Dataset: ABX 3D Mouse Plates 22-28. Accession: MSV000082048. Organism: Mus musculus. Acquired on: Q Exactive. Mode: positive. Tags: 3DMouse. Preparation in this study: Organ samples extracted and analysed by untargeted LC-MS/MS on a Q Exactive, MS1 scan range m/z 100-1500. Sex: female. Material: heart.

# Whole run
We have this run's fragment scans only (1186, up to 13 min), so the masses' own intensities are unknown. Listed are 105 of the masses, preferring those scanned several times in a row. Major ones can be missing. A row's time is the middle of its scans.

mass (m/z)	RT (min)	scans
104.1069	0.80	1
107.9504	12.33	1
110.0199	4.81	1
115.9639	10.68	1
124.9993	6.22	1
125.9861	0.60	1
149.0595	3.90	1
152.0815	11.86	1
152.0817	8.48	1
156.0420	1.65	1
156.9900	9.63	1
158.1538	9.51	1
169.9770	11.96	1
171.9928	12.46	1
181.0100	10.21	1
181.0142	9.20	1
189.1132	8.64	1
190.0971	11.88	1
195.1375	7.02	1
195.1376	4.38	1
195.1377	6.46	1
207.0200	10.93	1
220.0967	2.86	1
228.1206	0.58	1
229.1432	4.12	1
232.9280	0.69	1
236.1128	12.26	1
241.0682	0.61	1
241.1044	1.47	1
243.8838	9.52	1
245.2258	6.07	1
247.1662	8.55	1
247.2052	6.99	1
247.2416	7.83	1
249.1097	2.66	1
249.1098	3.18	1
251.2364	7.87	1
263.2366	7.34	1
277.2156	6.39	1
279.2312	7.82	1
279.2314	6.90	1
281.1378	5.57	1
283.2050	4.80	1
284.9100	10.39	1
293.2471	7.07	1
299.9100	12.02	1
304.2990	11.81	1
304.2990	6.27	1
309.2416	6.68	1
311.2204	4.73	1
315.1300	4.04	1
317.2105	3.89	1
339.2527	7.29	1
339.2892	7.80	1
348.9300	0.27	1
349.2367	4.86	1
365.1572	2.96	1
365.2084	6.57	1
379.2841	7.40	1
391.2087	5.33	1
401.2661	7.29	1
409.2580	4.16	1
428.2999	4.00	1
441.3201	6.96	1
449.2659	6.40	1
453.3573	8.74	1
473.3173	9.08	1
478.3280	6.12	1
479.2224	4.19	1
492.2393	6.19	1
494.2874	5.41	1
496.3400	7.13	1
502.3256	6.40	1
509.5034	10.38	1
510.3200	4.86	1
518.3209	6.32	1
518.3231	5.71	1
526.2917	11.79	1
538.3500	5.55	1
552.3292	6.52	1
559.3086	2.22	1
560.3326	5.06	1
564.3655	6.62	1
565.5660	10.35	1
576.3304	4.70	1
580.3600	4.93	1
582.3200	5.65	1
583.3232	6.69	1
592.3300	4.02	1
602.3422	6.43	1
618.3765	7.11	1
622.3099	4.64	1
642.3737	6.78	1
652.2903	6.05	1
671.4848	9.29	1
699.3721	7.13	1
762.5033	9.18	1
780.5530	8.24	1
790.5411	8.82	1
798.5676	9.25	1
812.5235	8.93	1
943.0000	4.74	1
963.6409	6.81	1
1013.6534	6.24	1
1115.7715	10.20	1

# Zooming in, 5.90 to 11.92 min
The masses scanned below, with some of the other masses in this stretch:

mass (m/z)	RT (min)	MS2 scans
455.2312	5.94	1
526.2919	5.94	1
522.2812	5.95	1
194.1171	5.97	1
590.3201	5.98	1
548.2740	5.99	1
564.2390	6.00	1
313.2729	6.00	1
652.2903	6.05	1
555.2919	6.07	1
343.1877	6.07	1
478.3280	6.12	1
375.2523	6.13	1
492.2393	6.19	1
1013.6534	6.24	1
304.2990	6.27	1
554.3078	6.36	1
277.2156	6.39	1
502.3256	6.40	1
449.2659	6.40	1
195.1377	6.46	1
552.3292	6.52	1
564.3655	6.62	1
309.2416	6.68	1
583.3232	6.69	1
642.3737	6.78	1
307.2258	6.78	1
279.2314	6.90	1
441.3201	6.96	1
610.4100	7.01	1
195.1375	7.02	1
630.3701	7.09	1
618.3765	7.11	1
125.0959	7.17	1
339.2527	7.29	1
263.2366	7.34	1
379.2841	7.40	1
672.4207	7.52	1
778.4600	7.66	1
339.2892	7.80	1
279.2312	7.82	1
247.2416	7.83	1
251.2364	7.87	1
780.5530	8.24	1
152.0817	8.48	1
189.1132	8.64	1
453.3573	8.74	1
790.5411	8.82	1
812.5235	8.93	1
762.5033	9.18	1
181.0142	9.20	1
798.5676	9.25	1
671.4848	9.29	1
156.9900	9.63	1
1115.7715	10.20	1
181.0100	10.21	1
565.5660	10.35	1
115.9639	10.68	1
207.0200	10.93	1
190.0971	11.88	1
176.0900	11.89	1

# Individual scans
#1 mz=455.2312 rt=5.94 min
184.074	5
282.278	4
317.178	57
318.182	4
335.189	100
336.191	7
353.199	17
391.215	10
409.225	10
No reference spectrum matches. Tentative formulas, best first: C21H35N4O5S+, score 0.29.

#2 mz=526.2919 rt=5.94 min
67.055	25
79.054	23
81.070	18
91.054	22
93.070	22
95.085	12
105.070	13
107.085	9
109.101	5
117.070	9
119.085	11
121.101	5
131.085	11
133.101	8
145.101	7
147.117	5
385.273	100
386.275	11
[M+H]+ of LPE 22:6, C27H44NO7P (rule-based lipid annotation). The chain is known only by its carbons and double bonds.
Assigned peaks:
  67.055 C5H7+
  79.054 C6H7+
  81.070 C6H9+
  91.054 C7H7+
  93.070 C7H9+
  95.085 C7H11+
  105.070 C8H9+
  107.085 C8H11+
  109.101 C8H13+
  117.070 C9H9+
  119.085 C9H11+
  121.101 C9H13+
  131.085 C10H11+
  133.101 C10H13+
  145.101 C11H13+
  147.117 C11H15+
  385.273 C25H37O3+

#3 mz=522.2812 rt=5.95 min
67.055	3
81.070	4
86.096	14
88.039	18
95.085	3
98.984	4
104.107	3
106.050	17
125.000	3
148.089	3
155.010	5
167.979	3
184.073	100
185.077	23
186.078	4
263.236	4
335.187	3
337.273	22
Likely the lipid LPS 18:2 (C24H44NO9P, [M+H]+). This scan alone may not settle the call.
Assigned peaks:
  81.070 C6H9+
  86.096 C5H12N+
  88.039 C3H6NO2+
  106.050 C3H8NO3+
  155.010 C3H8O5P+
  184.073 C5H15NO4P+
  337.273 C21H37O3+

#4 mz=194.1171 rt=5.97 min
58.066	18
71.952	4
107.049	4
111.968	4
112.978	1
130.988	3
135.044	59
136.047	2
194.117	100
Tentatively (4-carboxyphenyl)methyl-trimethylazanium, C[N+](C)(C)Cc1ccc(C(=O)O)cc1 (C11H16NO2, [M]+).
Assigned peaks:
  58.066 C3H8N+
  107.049 C7H7O+ (C4H9NO lost)
  135.044 C8H7O2+ (C3H9N lost)
  194.117 precursor
Possible structures for C11H16NO2 [M]+ (probability):
  0.57 (4-carboxyphenyl)methyl-trimethylazanium, C[N+](C)(C)Cc1ccc(C(=O)O)cc1
  0.06 (3-carboxyphenyl)methyl-trimethylazanium, C[N+](C)(C)Cc1cccc(C(=O)O)c1
  0.37 other

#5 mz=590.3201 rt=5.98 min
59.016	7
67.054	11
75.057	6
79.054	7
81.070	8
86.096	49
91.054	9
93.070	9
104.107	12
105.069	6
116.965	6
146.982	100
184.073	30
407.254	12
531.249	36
A weak lead: LPC 22:6, C30H50NO7P, [M+Na]+.
Assigned peaks:
  67.054 C5H7+
  79.054 C6H7+
  81.070 C6H9+
  86.096 C5H12N+
  91.054 C7H7+
  93.070 C7H9+
  104.107 C5H14NO+
  105.069 C8H9+
  146.982 C2H5NaO4P+
  531.249 C27H41NaO7P+ (C3H9N lost)

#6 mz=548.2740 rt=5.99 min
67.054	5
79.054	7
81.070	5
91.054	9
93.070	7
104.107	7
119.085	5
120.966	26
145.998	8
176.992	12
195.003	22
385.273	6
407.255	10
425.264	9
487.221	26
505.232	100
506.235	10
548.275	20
Elutes with scan 2, and the two masses fit one molecule, C27H44NO7P, as [M+H]+ there and [M+Na]+ here. Likely the lipid LPE 22:6 (C27H44NO7P, [M+Na]+).
Assigned peaks:
  67.054 C5H7+
  79.054 C6H7+
  81.070 C6H9+
  91.054 C7H7+
  93.070 C7H9+
  104.107 C5H14NO+
  119.085 C9H11+
  145.998 C2H6NNaO3P+
  176.992 C3H7NaO5P+
  195.003 C3H9NaO6P+
  407.255 C25H36NaO3+
  487.221 C25H37NaO6P+ (C2H7NO lost)
  505.232 C25H39NaO7P+ (C2H5N lost)
  548.275 precursor

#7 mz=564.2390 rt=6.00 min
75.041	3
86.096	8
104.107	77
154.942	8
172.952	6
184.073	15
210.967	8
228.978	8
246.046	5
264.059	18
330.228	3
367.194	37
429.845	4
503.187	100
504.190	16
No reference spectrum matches. No confident formula. Fragments with one fitting formula: 104.107 C5H14NO+, 86.096 C5H12N+. Often a marker: 104.107 (choline); isomers are possible.

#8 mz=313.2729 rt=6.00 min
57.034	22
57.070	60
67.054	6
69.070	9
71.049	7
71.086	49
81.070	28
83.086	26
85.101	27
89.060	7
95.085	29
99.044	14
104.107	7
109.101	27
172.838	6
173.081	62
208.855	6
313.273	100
Ion formula probably C19H37O3+.
Assigned peaks:
  57.034 C3H5O+
  57.070 C4H9+
  67.054 C5H7+
  69.070 C5H9+
  71.049 C4H7O+
  71.086 C5H11+
  81.070 C6H9+
  83.086 C6H11+
  85.101 C6H13+
  95.085 C7H11+
  99.044 C5H7O2+
  109.101 C8H13+
  313.273 precursor

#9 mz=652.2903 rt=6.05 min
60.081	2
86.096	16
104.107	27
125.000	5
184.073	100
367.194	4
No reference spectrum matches. No confident formula. Fragments with one fitting formula: 104.107 C5H14NO+, 86.096 C5H12N+. Often a marker: 104.107 (choline); isomers are possible.

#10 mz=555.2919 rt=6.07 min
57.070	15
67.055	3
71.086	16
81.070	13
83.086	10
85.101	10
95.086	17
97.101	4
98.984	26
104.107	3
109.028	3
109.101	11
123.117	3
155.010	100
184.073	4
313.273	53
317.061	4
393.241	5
Likely the lipid LPI 16:0 (C25H49O12P, [M+H-H2O]+).
Assigned peaks:
  57.070 C4H9+
  71.086 C5H11+
  81.070 C6H9+
  83.086 C6H11+
  85.101 C6H13+
  95.086 C7H11+
  98.984 H4O4P+
  109.101 C8H13+
  155.010 C3H8O5P+
  313.273 C19H37O3+
  393.241 C19H38O6P+

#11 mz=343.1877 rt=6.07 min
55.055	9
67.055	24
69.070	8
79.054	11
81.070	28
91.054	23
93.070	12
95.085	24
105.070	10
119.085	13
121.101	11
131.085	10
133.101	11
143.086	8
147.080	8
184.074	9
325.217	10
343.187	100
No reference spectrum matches. Tentative formulas, best first: C14H32O7P+, score 0.19; C19H28NaO4+, score 0.14. Fragments with one fitting formula: 143.086 C11H11+, 133.101 C10H13+, 131.085 C10H11+, 121.101 C9H13+, 119.085 C9H11+, 105.070 C8H9+, 95.085 C7H11+, 93.070 C7H9+, 91.054 C7H7+, 81.070 C6H9+, 79.054 C6H7+, 69.070 C5H9+, 67.055 C5H7+, 55.055 C4H7+. Often a marker: 91.054 (benzyl or tropylium); isomers are possible.

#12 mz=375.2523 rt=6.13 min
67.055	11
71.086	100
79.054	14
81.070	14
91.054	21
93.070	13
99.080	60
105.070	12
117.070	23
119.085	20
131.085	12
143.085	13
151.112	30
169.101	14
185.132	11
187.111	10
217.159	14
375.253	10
Level 3: related to the [M+H]+ ion of Prorenoate, CC12CCC(=O)C=C1C1CC1C1C2CCC2(C)C1CCC2(O)CCC(=O)O, with +H2 (+2.0157 Da). (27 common, 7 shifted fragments) Ion C23H35O4+, neutral C23H34O4. Treat the relationship as a lead only.
Assigned peaks:
  67.055 C5H7+
  71.086 C5H11+
  79.054 C6H7+
  81.070 C6H9+
  91.054 C7H7+
  93.070 C7H9+
  99.080 C6H11O+
  105.070 C8H9+
  117.070 C9H9+
  119.085 C9H11+
  131.085 C10H11+
  143.085 C11H11+
  151.112 C10H15O+
  185.132 C14H17+
  375.253 precursor

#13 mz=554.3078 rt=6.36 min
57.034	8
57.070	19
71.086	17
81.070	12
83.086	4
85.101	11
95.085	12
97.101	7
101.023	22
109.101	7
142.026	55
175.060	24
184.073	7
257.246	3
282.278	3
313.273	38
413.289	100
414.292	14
The ion is C25H49NO10P+. Class: Glycerophospholipids.
Assigned peaks:
  57.034 C3H5O+
  57.070 C4H9+
  71.086 C5H11+
  81.070 C6H9+
  85.101 C6H13+
  95.085 C7H11+
  97.101 C7H13+
  101.023 C4H5O3+
  109.101 C8H13+
  142.026 C2H9NO4P+
  175.060 C7H11O5+
  184.073 C5H15NO4P+
  313.273 C19H37O3+
  413.289 C23H41O6+

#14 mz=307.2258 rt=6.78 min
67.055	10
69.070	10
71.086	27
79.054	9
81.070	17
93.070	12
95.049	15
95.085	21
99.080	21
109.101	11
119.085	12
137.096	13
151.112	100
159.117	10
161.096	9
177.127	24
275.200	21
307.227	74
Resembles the [M+H]+ spectrum of FA 18:3;O (m/z 295.2268); the precursor differs by +C. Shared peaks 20, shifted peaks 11. So [M+H]+ of C19H30O3. Treat the relationship as a lead only.
Assigned peaks:
  67.055 C5H7+
  69.070 C5H9+
  71.086 C5H11+
  79.054 C6H7+
  81.070 C6H9+
  93.070 C7H9+
  95.049 C6H7O+
  95.085 C7H11+
  99.080 C6H11O+
  109.101 C8H13+
  119.085 C9H11+
  137.096 C9H13O+
  151.112 C10H15O+
  159.117 C12H15+
  177.127 C12H17O+
  307.227 precursor

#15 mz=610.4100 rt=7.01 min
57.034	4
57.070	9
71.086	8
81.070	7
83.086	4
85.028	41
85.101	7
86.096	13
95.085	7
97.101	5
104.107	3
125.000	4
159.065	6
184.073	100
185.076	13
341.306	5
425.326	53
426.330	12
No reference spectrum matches. No confident formula. Fragments with one fitting formula: 159.065 C7H11O4+, 97.101 C7H13+, 95.085 C7H11+, 86.096 C5H12N+, 85.101 C6H13+, 85.028 C4H5O2+, 81.070 C6H9+, 71.086 C5H11+, 57.070 C4H9+.

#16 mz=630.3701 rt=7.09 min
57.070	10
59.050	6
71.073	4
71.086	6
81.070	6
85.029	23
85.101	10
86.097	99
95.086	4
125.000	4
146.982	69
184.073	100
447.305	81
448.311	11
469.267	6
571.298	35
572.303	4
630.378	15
The ion is C30H58NNaO9P+. Class: Glycerophospholipids.
Assigned peaks:
  57.070 C4H9+
  59.050 C3H7O+
  71.086 C5H11+
  81.070 C6H9+
  85.029 C4H5O2+
  85.101 C6H13+
  86.097 C5H12N+
  146.982 C2H5NaO4P+
  469.267 C23H43NaO6P+
  571.298 C27H49NaO9P+ (C3H9N lost)
  630.378 precursor

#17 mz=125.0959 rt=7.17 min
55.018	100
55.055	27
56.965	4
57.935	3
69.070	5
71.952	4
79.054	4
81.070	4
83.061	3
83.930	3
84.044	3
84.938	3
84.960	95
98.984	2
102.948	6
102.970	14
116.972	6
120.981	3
The ion is C8H13O+.
Assigned peaks:
  55.018 C3H3O+ (C5H10 lost)
  55.055 C4H7+ (C4H6O lost)
  69.070 C5H9+ (C3H4O lost)
  81.070 C6H9+ (C2H4O lost)

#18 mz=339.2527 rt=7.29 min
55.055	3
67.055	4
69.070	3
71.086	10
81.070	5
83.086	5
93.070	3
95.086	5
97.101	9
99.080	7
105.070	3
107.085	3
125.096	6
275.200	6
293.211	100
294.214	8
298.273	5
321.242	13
The ion is C20H35O4+. Class: Fatty Acyls.
Assigned peaks:
  67.055 C5H7+
  71.086 C5H11+
  81.070 C6H9+
  83.086 C6H11+
  95.086 C7H11+
  97.101 C7H13+
  99.080 C6H11O+
  125.096 C8H13O+
  275.200 C18H27O2+
  293.211 C18H29O3+ (C2H6O lost)
  321.242 C20H33O3+ (H2O lost)

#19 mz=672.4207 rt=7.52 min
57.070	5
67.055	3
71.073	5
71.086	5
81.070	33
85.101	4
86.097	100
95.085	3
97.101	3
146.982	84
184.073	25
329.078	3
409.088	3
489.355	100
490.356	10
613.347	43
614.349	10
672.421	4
Lipid PC 25:1;O (C33H64NO9P, [M+Na]+); chains and positions are not fixed.
Assigned peaks:
  57.070 C4H9+
  71.086 C5H11+
  81.070 C6H9+
  86.097 C5H12N+
  146.982 C2H5NaO4P+
  489.355 C28H50NaO5+
  613.347 C30H55NaO9P+ (C3H9N lost)
  672.421 precursor

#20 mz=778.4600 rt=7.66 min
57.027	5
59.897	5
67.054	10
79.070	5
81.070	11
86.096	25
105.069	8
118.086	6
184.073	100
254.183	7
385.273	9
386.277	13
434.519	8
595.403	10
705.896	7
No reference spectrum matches. No confident formula. Fragments with one fitting formula: 118.086 C5H12NO2+, 105.069 C8H9+, 86.096 C5H12N+, 81.070 C6H9+, 67.054 C5H7+.

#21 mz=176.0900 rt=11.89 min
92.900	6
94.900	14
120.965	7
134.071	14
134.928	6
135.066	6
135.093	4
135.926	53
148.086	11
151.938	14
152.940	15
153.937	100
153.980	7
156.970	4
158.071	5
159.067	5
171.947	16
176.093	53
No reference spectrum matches. No confident formula.

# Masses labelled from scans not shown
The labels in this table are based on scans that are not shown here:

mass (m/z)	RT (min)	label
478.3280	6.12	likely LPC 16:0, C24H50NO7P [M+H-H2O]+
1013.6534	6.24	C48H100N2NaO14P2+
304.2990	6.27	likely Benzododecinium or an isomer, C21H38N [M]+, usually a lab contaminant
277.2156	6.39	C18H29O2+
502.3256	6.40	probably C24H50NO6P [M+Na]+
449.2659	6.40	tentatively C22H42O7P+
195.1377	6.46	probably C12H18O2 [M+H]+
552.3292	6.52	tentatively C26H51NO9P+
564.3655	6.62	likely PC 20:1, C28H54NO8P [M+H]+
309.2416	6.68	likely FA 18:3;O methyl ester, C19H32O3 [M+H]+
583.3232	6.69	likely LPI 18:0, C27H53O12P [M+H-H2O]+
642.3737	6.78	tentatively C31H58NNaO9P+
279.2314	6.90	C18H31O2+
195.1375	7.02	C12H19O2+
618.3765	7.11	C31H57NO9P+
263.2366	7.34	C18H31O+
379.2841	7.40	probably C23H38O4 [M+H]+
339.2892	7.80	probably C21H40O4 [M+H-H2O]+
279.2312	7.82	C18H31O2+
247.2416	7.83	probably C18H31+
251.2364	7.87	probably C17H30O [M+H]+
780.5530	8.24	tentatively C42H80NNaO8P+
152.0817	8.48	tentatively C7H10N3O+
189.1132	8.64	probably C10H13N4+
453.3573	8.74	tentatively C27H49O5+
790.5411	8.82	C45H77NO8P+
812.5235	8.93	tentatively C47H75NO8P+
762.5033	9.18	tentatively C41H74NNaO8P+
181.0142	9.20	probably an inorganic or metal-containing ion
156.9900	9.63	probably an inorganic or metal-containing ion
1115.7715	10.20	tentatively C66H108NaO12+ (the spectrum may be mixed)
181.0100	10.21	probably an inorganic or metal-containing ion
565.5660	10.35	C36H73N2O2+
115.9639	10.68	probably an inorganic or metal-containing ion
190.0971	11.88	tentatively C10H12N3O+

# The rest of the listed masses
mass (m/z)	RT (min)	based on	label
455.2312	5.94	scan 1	unassigned
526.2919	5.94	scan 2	LPE 22:6, C27H44NO7P [M+H]+
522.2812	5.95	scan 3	likely LPS 18:2, C24H44NO9P [M+H]+
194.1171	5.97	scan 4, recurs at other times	tentatively (4-carboxyphenyl)methyl-trimethylazanium, C11H16NO2 [M]+, usually a lab contaminant (perhaps background, or a peak's tail)
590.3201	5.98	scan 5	tentatively LPC 22:6, C30H50NO7P [M+Na]+
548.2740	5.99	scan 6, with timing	probably [M+Na]+ of the molecule that gives 526.2919 (LPE 22:6)
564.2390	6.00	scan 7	unassigned
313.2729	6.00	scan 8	tentatively C19H37O3+
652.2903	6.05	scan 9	unassigned
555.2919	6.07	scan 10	likely LPI 16:0, C25H49O12P [M+H-H2O]+
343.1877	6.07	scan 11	unassigned
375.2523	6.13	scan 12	probably C23H34O4 [M+H]+
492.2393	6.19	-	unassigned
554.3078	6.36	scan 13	C25H49NO10P+
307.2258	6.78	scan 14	probably C19H30O3 [M+H]+
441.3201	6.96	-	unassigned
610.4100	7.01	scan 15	unassigned
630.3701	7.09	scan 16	C30H58NNaO9P+
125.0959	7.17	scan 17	C8H13O+
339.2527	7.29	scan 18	C20H35O4+
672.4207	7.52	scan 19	PC 25:1;O, C33H64NO9P [M+Na]+
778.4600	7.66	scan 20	unassigned
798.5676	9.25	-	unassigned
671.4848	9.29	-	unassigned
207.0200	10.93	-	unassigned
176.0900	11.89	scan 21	unassigned

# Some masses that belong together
- At 5.94 min, 2 masses probably come from one molecule, LPE 22:6 (C27H44NO7P): 526.2919 [M+H]+ and 548.2740 [M+Na]+.